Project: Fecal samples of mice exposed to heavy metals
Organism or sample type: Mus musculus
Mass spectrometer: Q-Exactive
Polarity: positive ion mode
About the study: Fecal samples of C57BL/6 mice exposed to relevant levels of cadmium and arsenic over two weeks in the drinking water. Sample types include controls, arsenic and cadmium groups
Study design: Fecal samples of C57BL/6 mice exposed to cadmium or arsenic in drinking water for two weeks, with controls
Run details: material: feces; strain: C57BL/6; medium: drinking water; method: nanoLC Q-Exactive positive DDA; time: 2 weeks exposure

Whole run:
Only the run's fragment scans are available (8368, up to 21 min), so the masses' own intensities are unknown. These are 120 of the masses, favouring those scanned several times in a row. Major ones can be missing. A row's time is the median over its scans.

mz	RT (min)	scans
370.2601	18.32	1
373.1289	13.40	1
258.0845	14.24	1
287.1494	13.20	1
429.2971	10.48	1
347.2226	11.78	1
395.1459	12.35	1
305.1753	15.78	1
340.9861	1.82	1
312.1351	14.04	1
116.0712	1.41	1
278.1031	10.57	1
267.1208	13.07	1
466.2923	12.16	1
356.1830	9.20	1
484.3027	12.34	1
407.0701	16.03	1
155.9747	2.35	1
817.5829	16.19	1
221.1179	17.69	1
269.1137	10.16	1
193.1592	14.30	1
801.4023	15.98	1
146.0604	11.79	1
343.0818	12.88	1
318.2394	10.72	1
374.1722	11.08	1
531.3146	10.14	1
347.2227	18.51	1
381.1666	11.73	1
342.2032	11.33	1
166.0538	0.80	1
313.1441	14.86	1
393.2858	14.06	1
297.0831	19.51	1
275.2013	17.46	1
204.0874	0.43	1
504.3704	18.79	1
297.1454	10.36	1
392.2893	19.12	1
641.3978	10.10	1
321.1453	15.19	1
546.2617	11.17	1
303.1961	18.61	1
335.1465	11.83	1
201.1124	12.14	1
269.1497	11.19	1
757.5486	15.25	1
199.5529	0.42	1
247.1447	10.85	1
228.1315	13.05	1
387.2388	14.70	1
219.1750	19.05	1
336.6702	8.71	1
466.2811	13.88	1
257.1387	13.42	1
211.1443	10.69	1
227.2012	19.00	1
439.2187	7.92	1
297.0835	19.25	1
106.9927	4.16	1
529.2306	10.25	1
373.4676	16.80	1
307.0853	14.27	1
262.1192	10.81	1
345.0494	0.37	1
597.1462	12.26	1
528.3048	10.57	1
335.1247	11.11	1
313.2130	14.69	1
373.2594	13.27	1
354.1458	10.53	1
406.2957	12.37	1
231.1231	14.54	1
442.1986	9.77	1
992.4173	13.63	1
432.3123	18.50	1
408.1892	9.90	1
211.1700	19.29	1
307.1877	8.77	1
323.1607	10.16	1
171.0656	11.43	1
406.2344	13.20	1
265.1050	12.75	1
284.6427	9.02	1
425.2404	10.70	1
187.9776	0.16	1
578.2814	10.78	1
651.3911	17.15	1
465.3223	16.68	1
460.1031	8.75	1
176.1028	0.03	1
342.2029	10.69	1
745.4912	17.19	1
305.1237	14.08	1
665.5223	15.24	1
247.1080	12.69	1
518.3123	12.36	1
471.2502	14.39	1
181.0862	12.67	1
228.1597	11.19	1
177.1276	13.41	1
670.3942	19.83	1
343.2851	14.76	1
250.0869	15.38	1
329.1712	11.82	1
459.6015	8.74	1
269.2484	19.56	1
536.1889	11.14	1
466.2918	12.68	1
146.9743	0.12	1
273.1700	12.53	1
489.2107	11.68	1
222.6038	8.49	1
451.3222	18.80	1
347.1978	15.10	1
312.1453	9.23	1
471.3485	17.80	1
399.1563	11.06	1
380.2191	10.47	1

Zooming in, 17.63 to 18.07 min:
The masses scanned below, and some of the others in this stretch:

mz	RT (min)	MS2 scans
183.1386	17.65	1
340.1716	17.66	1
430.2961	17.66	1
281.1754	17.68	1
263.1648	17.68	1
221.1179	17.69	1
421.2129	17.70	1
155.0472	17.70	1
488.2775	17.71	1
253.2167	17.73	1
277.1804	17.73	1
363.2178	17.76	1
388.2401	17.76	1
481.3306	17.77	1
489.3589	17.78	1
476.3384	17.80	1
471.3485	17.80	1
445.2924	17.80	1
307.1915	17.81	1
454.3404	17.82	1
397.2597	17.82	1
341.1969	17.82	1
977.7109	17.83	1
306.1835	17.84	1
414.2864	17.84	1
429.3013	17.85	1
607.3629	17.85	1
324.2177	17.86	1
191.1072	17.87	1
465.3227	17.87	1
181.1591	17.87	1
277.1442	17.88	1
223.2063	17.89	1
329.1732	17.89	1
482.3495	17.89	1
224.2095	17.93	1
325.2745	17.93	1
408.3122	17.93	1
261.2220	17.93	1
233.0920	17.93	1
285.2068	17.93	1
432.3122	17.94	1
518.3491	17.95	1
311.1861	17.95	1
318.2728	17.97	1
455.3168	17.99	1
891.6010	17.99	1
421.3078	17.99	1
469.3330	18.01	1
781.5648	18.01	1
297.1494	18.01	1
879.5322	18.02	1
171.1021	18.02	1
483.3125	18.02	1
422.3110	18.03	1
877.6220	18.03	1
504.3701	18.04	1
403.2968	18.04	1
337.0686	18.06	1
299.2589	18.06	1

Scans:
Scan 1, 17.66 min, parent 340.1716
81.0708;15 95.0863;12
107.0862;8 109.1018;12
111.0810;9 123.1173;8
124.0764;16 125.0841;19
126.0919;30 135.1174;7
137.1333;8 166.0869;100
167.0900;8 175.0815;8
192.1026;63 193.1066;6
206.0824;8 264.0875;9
Formula candidates: C12H26N3O8+ 0.12. Fragments with one fitting formula: 137.1333 C10H17+, 135.1174 C10H15+, 126.0919 C7H12NO+, 124.0764 C7H10NO+, 123.1173 C9H15+, 111.0810 C7H11O+, 109.1018 C8H13+, 107.0862 C8H11+, 95.0863 C7H11+, 81.0708 C6H9+.

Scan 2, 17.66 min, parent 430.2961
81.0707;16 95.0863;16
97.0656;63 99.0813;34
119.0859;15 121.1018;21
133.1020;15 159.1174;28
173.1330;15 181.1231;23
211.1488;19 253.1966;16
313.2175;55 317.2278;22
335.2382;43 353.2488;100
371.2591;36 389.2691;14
Tentative composition C26H40NO4+. (p = 0.83).
Peak assignments:
  81.0707 = C6H9+
  95.0863 = C7H11+
  97.0656 = C6H9O+
  99.0813 = C6H11O+
  119.0859 = C9H11+
  121.1018 = C9H13+
  133.1020 = C10H13+
  159.1174 = C12H15+
  173.1330 = C13H17+
  181.1231 = C11H17O2+
  211.1488 = C16H19+
  253.1966 = C19H25+
  313.2175 = C21H29O2+
  317.2278 = C24H29+
  335.2382 = C24H31O+
  353.2488 = C24H33O2+ (loss of C2H7NO2)
  371.2591 = C24H35O3+ (loss of C2H5NO)
  389.2691 = C24H37O4+ (loss of C2H3N)

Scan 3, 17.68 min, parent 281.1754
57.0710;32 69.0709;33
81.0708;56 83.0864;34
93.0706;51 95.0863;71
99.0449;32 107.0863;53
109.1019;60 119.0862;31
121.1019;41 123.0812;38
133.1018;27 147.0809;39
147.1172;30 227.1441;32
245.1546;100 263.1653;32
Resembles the [M+H-H2O]+ spectrum of FA 18:2;O3 (m/z 311.2217); the precursor differs by -C2H6. 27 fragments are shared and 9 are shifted. That gives C16H25O4+. The scaffold is a hypothesis.
Peak assignments:
  69.0709 = C5H9+
  81.0708 = C6H9+
  83.0864 = C6H11+
  93.0706 = C7H9+
  95.0863 = C7H11+
  107.0863 = C8H11+
  109.1019 = C8H13+
  119.0862 = C9H11+
  121.1019 = C9H13+
  123.0812 = C8H11O+
  133.1018 = C10H13+
  147.0809 = C10H11O+
  147.1172 = C11H15+
  227.1441 = C16H19O+ (loss of 3 H2O)
  245.1546 = C16H21O2+ (loss of 2 H2O)
  263.1653 = C16H23O3+ (loss of H2O)

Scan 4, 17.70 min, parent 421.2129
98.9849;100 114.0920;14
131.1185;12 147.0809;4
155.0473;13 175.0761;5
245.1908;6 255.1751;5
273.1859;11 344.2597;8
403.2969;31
The ion is C16H39O8P2+. (p = 0.94).
Possible structures for C8H19O4P [2M+H]+ (probability):
  Di-n-butyl phosphate, CCCCOP(=O)(O)OCCCC (0.17)
  not listed (0.83)
Peak assignments:
  98.9849 = H4O4P+
  147.0809 = C10H11O+
  155.0473 = C4H12O4P+
  175.0761 = C11H11O2+

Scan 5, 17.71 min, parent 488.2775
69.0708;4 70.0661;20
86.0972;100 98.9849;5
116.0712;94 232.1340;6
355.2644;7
Ion C26H38N3O6+, likely [M+H]+ of C26H37N3O6; structure open. (p = 0.81).
Possible structures for C26H37N3O6 [M+H]+ (probability):
  CCC(C)C(NC(=O)C(=O)Cc1ccccc1)C(=O)NC(C(=O)N1CCCC1C(=O)O)C(C)CC (in silico) (0.09)
  CCC(C)C(NC(=O)C(CC(C)C)NC(=O)C(=O)Cc1ccccc1)C(=O)N1CCCC1C(=O)O (in silico) (0.03)
  not listed (0.88)
Peak assignments:
  69.0708 = C5H9+
  70.0661 = C4H8N+
  86.0972 = C5H12N+
  116.0712 = C5H10NO2+
  232.1340 = C14H18NO2+
  355.2644 = C24H35O2+

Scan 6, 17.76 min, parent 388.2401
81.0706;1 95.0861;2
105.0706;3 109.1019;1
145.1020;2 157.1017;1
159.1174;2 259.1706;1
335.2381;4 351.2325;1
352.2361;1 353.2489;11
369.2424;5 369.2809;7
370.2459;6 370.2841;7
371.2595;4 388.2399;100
Fragments with one fitting formula: 159.1174 C12H15+, 157.1017 C12H13+, 145.1020 C11H13+, 109.1019 C8H13+, 105.0706 C8H9+, 95.0861 C7H11+, 81.0706 C6H9+.

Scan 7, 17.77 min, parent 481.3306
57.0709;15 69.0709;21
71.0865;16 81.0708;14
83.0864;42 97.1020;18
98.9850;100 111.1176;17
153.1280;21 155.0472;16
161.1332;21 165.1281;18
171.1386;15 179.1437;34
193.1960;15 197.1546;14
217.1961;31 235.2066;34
Formula candidates: C24H50O7P+ 0.28. Fragments with one fitting formula: 161.1332 C12H17+, 111.1176 C8H15+, 97.1020 C7H13+, 83.0864 C6H11+, 81.0708 C6H9+, 71.0865 C5H11+, 69.0709 C5H9+, 57.0709 C4H9+.

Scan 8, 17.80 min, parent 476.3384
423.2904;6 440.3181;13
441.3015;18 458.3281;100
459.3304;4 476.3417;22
The ion is C28H46NO5+. (p = 0.99).
Peak assignments:
  423.2904 = C28H39O3+ (loss of 2 H2O + NH3)
  440.3181 = C28H42NO3+ (loss of 2 H2O)
  441.3015 = C28H41O4+ (loss of H2O + NH3)
  458.3281 = C28H44NO4+ (loss of H2O)
  476.3417 = precursor

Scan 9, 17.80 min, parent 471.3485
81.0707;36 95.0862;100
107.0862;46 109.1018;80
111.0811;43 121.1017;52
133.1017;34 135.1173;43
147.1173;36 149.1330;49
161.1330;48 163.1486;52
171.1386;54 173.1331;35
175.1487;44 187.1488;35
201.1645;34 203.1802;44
The ion is C30H47O4+. (p = 1.00).
Peak assignments:
  81.0707 = C6H9+
  95.0862 = C7H11+
  107.0862 = C8H11+
  109.1018 = C8H13+
  111.0811 = C7H11O+
  121.1017 = C9H13+
  133.1017 = C10H13+
  135.1173 = C10H15+
  147.1173 = C11H15+
  149.1330 = C11H17+
  161.1330 = C12H17+
  163.1486 = C12H19+
  171.1386 = C10H19O2+
  173.1331 = C13H17+
  175.1487 = C13H19+
  187.1488 = C14H19+
  201.1645 = C15H21+
  203.1802 = C15H23+

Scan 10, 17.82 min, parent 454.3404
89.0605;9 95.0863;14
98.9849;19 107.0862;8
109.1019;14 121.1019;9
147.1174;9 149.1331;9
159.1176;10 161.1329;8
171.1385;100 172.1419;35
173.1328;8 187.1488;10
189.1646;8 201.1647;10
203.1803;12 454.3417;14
Tentative composition C22H48NO8+. This spectrum alone may not be enough to confirm it. (p = 0.63).
Peak assignments:
  89.0605 = C4H9O2+
  95.0863 = C7H11+
  107.0862 = C8H11+
  109.1019 = C8H13+
  121.1019 = C9H13+
  147.1174 = C11H15+
  149.1331 = C11H17+
  159.1176 = C12H15+
  161.1329 = C12H17+
  171.1385 = C10H19O2+
  173.1328 = C13H17+
  187.1488 = C14H19+
  189.1646 = C14H21+
  201.1647 = C15H21+
  203.1803 = C15H23+
  454.3417 = precursor

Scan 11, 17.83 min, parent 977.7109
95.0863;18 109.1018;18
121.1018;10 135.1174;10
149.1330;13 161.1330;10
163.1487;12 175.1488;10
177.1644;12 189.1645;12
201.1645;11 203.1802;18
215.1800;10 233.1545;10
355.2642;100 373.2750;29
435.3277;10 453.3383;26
The ion is C60H97O10+. (p = 0.93).
Possible structures for C30H48O5 [2M+H]+ (probability):
  CC1(C)OC(=O)C23CCC1C2(O)CCC1(C)C3CCC2C3(C)CCC(O)C(C)(CO)C3CCC21C (0.12)
  not listed (0.88)
Peak assignments:
  95.0863 = C7H11+
  109.1018 = C8H13+
  121.1018 = C9H13+
  135.1174 = C10H15+
  149.1330 = C11H17+
  161.1330 = C12H17+
  163.1487 = C12H19+
  175.1488 = C13H19+
  177.1644 = C13H21+
  189.1645 = C14H21+
  201.1645 = C15H21+
  203.1802 = C15H23+
  215.1800 = C16H23+
  233.1545 = C15H21O2+
  355.2642 = C24H35O2+
  373.2750 = C24H37O3+
  435.3277 = C30H43O2+
  453.3383 = C30H45O3+

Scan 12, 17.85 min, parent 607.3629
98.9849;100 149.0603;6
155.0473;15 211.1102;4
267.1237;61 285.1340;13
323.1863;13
Formula candidates: C30H56O10P+ 0.49.

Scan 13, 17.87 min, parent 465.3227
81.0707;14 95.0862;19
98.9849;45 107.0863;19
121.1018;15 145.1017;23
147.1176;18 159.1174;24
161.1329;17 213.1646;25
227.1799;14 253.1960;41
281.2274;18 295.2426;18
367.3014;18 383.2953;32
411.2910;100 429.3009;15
Ion C27H45O6+, likely [M+H]+ of C27H44O6; structure open. (p = 0.85).
Peak assignments:
  81.0707 = C6H9+
  95.0862 = C7H11+
  107.0863 = C8H11+
  121.1018 = C9H13+
  145.1017 = C11H13+
  147.1176 = C11H15+
  159.1174 = C12H15+
  161.1329 = C12H17+
  213.1646 = C16H21+
  227.1799 = C17H23+
  253.1960 = C19H25+
  367.3014 = C26H39O+
  383.2953 = C26H39O2+
  411.2910 = C27H39O3+ (loss of 3 H2O)
  429.3009 = C27H41O4+ (loss of 2 H2O)

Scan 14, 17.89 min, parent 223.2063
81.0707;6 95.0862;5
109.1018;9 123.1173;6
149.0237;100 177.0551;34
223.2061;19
The ion is C15H27O+. Much of the strong signal is not assigned to this ion.

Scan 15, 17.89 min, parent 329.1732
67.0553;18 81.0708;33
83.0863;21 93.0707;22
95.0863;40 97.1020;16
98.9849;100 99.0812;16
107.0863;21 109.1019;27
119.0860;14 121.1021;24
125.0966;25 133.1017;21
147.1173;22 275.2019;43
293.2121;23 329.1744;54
Tentative composition C18H26NaO4+. (p = 0.59).
Peak assignments:
  67.0553 = C5H7+
  81.0708 = C6H9+
  83.0863 = C6H11+
  93.0707 = C7H9+
  95.0863 = C7H11+
  97.1020 = C7H13+
  99.0812 = C6H11O+
  107.0863 = C8H11+
  109.1019 = C8H13+
  119.0860 = C9H11+
  121.1021 = C9H13+
  125.0966 = C8H13O+
  133.1017 = C10H13+
  147.1173 = C11H15+
  329.1744 = precursor

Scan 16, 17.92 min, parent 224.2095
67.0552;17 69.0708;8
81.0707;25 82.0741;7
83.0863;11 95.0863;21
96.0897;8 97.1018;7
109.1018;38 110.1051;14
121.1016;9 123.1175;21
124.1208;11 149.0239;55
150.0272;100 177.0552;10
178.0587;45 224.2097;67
The ion is C15H27O+. The selected precursor is its M+1 isotope peak.

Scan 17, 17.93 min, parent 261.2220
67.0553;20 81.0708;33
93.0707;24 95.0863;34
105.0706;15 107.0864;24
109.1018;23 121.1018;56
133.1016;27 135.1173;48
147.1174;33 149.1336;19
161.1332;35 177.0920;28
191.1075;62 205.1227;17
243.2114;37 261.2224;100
The ion is C18H29O+. (p = 1.00).
Peak assignments:
  67.0553 = C5H7+
  81.0708 = C6H9+
  93.0707 = C7H9+
  95.0863 = C7H11+
  105.0706 = C8H9+
  107.0864 = C8H11+
  109.1018 = C8H13+
  121.1018 = C9H13+
  133.1016 = C10H13+
  135.1173 = C10H15+
  147.1174 = C11H15+
  149.1336 = C11H17+
  161.1332 = C12H17+
  243.2114 = C18H27+ (loss of H2O)
  261.2224 = precursor

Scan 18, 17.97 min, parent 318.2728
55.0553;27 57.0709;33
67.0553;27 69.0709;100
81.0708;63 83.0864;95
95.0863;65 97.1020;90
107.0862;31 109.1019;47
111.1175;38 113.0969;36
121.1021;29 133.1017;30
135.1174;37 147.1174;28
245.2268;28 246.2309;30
Fragments with one fitting formula: 113.0969 C7H13O+, 111.1175 C8H15+, 109.1019 C8H13+, 107.0862 C8H11+, 97.1020 C7H13+, 95.0863 C7H11+, 83.0864 C6H11+, 81.0708 C6H9+, 69.0709 C5H9+, 67.0553 C5H7+, 57.0709 C4H9+, 55.0553 C4H7+.

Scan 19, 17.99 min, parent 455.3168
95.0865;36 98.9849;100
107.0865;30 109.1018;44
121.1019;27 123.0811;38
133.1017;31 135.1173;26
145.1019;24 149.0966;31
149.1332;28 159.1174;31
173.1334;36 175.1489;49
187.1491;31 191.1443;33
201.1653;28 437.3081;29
The ion is C29H43O4+. This scan alone may not settle the call. (p = 0.95).
Peak assignments:
  95.0865 = C7H11+
  107.0865 = C8H11+
  109.1018 = C8H13+
  121.1019 = C9H13+
  123.0811 = C8H11O+
  133.1017 = C10H13+
  135.1173 = C10H15+
  145.1019 = C11H13+
  149.0966 = C10H13O+
  149.1332 = C11H17+
  159.1174 = C12H15+
  173.1334 = C13H17+
  175.1489 = C13H19+
  187.1491 = C14H19+
  191.1443 = C13H19O+
  201.1653 = C15H21+
  437.3081 = C29H41O3+ (loss of H2O)

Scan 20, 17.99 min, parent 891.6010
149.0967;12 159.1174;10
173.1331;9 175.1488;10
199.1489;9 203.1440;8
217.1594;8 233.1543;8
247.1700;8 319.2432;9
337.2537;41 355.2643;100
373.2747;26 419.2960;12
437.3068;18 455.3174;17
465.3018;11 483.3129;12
Tentative composition C54H83O10+. (p = 0.73).
Peak assignments:
  149.0967 = C10H13O+
  159.1174 = C12H15+
  173.1331 = C13H17+
  175.1488 = C13H19+
  199.1489 = C15H19+
  203.1440 = C14H19O+
  217.1594 = C15H21O+
  233.1543 = C15H21O2+
  247.1700 = C16H23O2+
  319.2432 = C24H31+
  337.2537 = C24H33O+
  355.2643 = C24H35O2+
  373.2747 = C24H37O3+
  419.2960 = C29H39O2+
  437.3068 = C29H41O3+
  455.3174 = C29H43O4+
  465.3018 = C30H41O4+
  483.3129 = C30H43O5+

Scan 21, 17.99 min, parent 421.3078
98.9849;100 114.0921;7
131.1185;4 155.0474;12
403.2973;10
Neutral losses: H2O to 403.2973. Fragments with one fitting formula: 114.0921 C6H12NO+.

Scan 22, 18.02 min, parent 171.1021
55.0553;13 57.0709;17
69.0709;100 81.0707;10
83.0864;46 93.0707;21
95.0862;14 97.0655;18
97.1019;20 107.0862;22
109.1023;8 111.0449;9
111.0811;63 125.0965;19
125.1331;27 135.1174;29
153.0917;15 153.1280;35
Ion C9H15O3+, likely [M+H]+ of C9H14O3; structure open. (p = 0.95).
Possible structures for C9H14O3 [M+H]+ (probability):
  4-hydroxybut-2-enyl 2-methylbut-2-enoate, CC=C(C)C(=O)OCC=CCO (0.18)
  [(Z)-hex-2-enyl] 2-oxopropanoate, CCCC=CCOC(=O)C(C)=O (0.04)
  not listed (0.78)
Peak assignments:
  55.0553 = C4H7+
  57.0709 = C4H9+
  69.0709 = C5H9+
  81.0707 = C6H9+ (loss of C3H6O3)
  83.0864 = C6H11+ (loss of C3H4O3)
  93.0707 = C7H9+ (loss of C2H6O3)
  95.0862 = C7H11+ (loss of C2H4O3)
  97.0655 = C6H9O+ (loss of C3H6O2)
  97.1019 = C7H13+ (loss of C2H2O3)
  107.0862 = C8H11+ (loss of CH2O2 + H2O)
  109.1023 = C8H13+ (loss of CH2O3)
  111.0449 = C6H7O2+ (loss of C3H8O)
  111.0811 = C7H11O+ (loss of C2H4O2)
  125.0965 = C8H13O+ (loss of CH2O2)
  153.0917 = C9H13O2+ (loss of H2O)

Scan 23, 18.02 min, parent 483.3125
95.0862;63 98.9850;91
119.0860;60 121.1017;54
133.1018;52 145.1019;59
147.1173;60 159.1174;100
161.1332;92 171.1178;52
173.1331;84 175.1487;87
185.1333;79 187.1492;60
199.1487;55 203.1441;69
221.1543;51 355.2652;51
The ion is C30H43O5+. (p = 0.99).
Peak assignments:
  95.0862 = C7H11+
  119.0860 = C9H11+
  121.1017 = C9H13+
  133.1018 = C10H13+
  145.1019 = C11H13+
  147.1173 = C11H15+
  159.1174 = C12H15+
  161.1332 = C12H17+
  171.1178 = C13H15+
  173.1331 = C13H17+
  175.1487 = C13H19+
  185.1333 = C14H17+
  187.1492 = C14H19+
  199.1487 = C15H19+
  203.1441 = C14H19O+
  221.1543 = C14H21O2+
  355.2652 = C24H35O2+

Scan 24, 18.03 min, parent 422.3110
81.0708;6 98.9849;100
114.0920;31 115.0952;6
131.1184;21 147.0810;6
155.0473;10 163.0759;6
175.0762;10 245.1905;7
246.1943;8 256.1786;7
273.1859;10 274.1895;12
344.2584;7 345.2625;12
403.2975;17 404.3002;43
Neutral losses: H2O to 404.3002. Fragments with one fitting formula: 114.0920 C6H12NO+, 81.0708 C6H9+.

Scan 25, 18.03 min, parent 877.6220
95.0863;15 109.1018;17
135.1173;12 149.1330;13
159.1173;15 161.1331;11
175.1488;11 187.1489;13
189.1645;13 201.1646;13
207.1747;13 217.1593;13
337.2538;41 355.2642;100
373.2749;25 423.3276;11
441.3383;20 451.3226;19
Fragments with one fitting formula: 161.1331 C12H17+, 159.1173 C12H15+, 149.1330 C11H17+, 135.1173 C10H15+, 109.1018 C8H13+, 95.0863 C7H11+.

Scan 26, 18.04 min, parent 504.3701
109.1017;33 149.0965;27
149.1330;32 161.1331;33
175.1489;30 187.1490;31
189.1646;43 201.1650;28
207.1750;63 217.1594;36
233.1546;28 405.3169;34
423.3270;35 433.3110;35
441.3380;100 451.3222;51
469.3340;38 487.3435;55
The ion is C30H50NO5+. (p = 0.99).
Peak assignments:
  109.1017 = C8H13+
  149.0965 = C10H13O+
  149.1330 = C11H17+
  161.1331 = C12H17+
  175.1489 = C13H19+
  187.1490 = C14H19+
  189.1646 = C14H21+
  201.1650 = C15H21+
  207.1750 = C14H23O+
  217.1594 = C15H21O+
  233.1546 = C15H21O2+
  405.3169 = C29H41O+
  423.3270 = C29H43O2+
  433.3110 = C30H41O2+
  441.3380 = C29H45O3+ (loss of CH5NO2)
  451.3222 = C30H43O3+ (loss of 2 H2O + NH3)
  469.3340 = C30H45O4+ (loss of H2O + NH3)
  487.3435 = C30H47O5+ (loss of NH3)

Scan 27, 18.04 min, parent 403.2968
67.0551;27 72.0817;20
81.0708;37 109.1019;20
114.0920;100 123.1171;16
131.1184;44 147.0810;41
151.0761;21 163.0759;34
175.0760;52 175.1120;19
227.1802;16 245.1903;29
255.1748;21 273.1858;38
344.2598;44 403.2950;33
Tentative composition C24H39N2O3+. (p = 0.52).
Peak assignments:
  67.0551 = C5H7+
  72.0817 = C4H10N+
  81.0708 = C6H9+
  109.1019 = C8H13+
  114.0920 = C6H12NO+
  123.1171 = C9H15+
  131.1184 = C6H15N2O+
  147.0810 = C10H11O+
  151.0761 = C9H11O2+
  163.0759 = C10H11O2+
  175.0760 = C11H11O2+
  175.1120 = C12H15O+
  227.1802 = C17H23+
  245.1903 = C17H25O+
  255.1748 = C18H23O+
  273.1858 = C18H25O2+
  344.2598 = C22H34NO2+ (loss of C2H5NO)
  403.2950 = precursor

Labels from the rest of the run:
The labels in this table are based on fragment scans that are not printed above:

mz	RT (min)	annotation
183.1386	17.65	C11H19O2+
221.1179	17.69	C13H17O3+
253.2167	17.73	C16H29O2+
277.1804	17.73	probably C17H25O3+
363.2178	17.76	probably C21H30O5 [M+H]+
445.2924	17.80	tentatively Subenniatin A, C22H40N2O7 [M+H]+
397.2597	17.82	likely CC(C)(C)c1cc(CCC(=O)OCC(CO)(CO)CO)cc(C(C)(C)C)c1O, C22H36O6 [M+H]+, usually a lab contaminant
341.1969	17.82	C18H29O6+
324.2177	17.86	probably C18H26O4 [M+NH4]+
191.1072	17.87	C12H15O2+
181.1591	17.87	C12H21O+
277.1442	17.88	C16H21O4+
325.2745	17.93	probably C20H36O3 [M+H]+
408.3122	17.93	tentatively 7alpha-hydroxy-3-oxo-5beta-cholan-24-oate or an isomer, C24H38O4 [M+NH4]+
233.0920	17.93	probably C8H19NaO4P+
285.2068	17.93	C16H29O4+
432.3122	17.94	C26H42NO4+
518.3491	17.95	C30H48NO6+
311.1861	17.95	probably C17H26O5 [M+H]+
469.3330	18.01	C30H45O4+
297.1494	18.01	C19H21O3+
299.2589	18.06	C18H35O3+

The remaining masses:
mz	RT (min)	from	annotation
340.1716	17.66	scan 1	unknown
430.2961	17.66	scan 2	tentatively C26H40NO4+
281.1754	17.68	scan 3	C16H25O4+
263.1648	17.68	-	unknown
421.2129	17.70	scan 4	C16H39O8P2+
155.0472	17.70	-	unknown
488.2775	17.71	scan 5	probably C26H37N3O6 [M+H]+
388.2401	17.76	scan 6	unknown
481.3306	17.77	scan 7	unknown
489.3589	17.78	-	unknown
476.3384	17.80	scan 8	C28H46NO5+
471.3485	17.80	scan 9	C30H47O4+
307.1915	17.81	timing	probably [M+H]+ of the molecule that gives 324.2177 (C18H26O4)
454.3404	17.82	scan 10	tentatively C22H48NO8+
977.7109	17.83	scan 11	C60H97O10+
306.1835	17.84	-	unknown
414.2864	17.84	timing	probably [M+NH4]+ of the molecule that gives 397.2597 (C22H36O6), usually a lab contaminant
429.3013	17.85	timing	probably [M+H-2H2O]+ of the molecule that gives 465.3227 (C27H44O6)
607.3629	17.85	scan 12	unknown
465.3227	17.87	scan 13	probably C27H44O6 [M+H]+
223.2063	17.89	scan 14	probably C15H27O+ (the spectrum may be mixed)
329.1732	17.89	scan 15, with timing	probably [M+Na]+ of the molecule that gives 324.2177 (C18H26O4)
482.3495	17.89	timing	probably [M+NH4]+ of the molecule that gives 465.3227 (C27H44O6)
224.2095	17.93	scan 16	perhaps an isotope peak of C15H27O+
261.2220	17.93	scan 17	C18H29O+
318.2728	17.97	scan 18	unknown
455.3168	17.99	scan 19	probably C29H43O4+
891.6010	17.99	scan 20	tentatively C54H83O10+
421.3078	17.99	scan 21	unknown
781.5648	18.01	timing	probably [2M+H]+ of the molecule that gives 408.3122 (tentatively 7alpha-hydroxy-3-oxo-5beta-cholan-24-oate or an isomer)
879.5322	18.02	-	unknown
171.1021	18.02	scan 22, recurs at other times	probably C9H14O3 [M+H]+ (perhaps background, or a peak's tail)
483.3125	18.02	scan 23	C30H43O5+
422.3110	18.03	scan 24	unknown
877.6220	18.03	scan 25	unknown
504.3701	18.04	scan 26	C30H50NO5+
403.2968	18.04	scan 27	tentatively C24H39N2O3+
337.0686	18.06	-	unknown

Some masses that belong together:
- At 17.82 min, 2 masses probably come from one molecule, likely CC(C)(C)c1cc(CCC(=O)OCC(CO)(CO)CO)cc(C(C)(C)C)c1O (C22H36O6), usually a lab contaminant: 397.2597 [M+H]+ and 414.2864 [M+NH4]+.
- At 17.86 min, 3 masses probably come from one molecule, C18H26O4: 324.2177 [M+NH4]+, 307.1915 [M+H]+ and 329.1732 [M+Na]+.
- At 17.87 min, 3 masses probably come from one molecule, C27H44O6: 465.3227 [M+H]+, 482.3495 [M+NH4]+ and 429.3013 [M+H-2H2O]+.
- At 17.93 min, 2 masses probably come from one molecule, tentatively 7alpha-hydroxy-3-oxo-5beta-cholan-24-oate or an isomer (C24H38O4): 408.3122 [M+NH4]+ and 781.5648 [2M+H]+.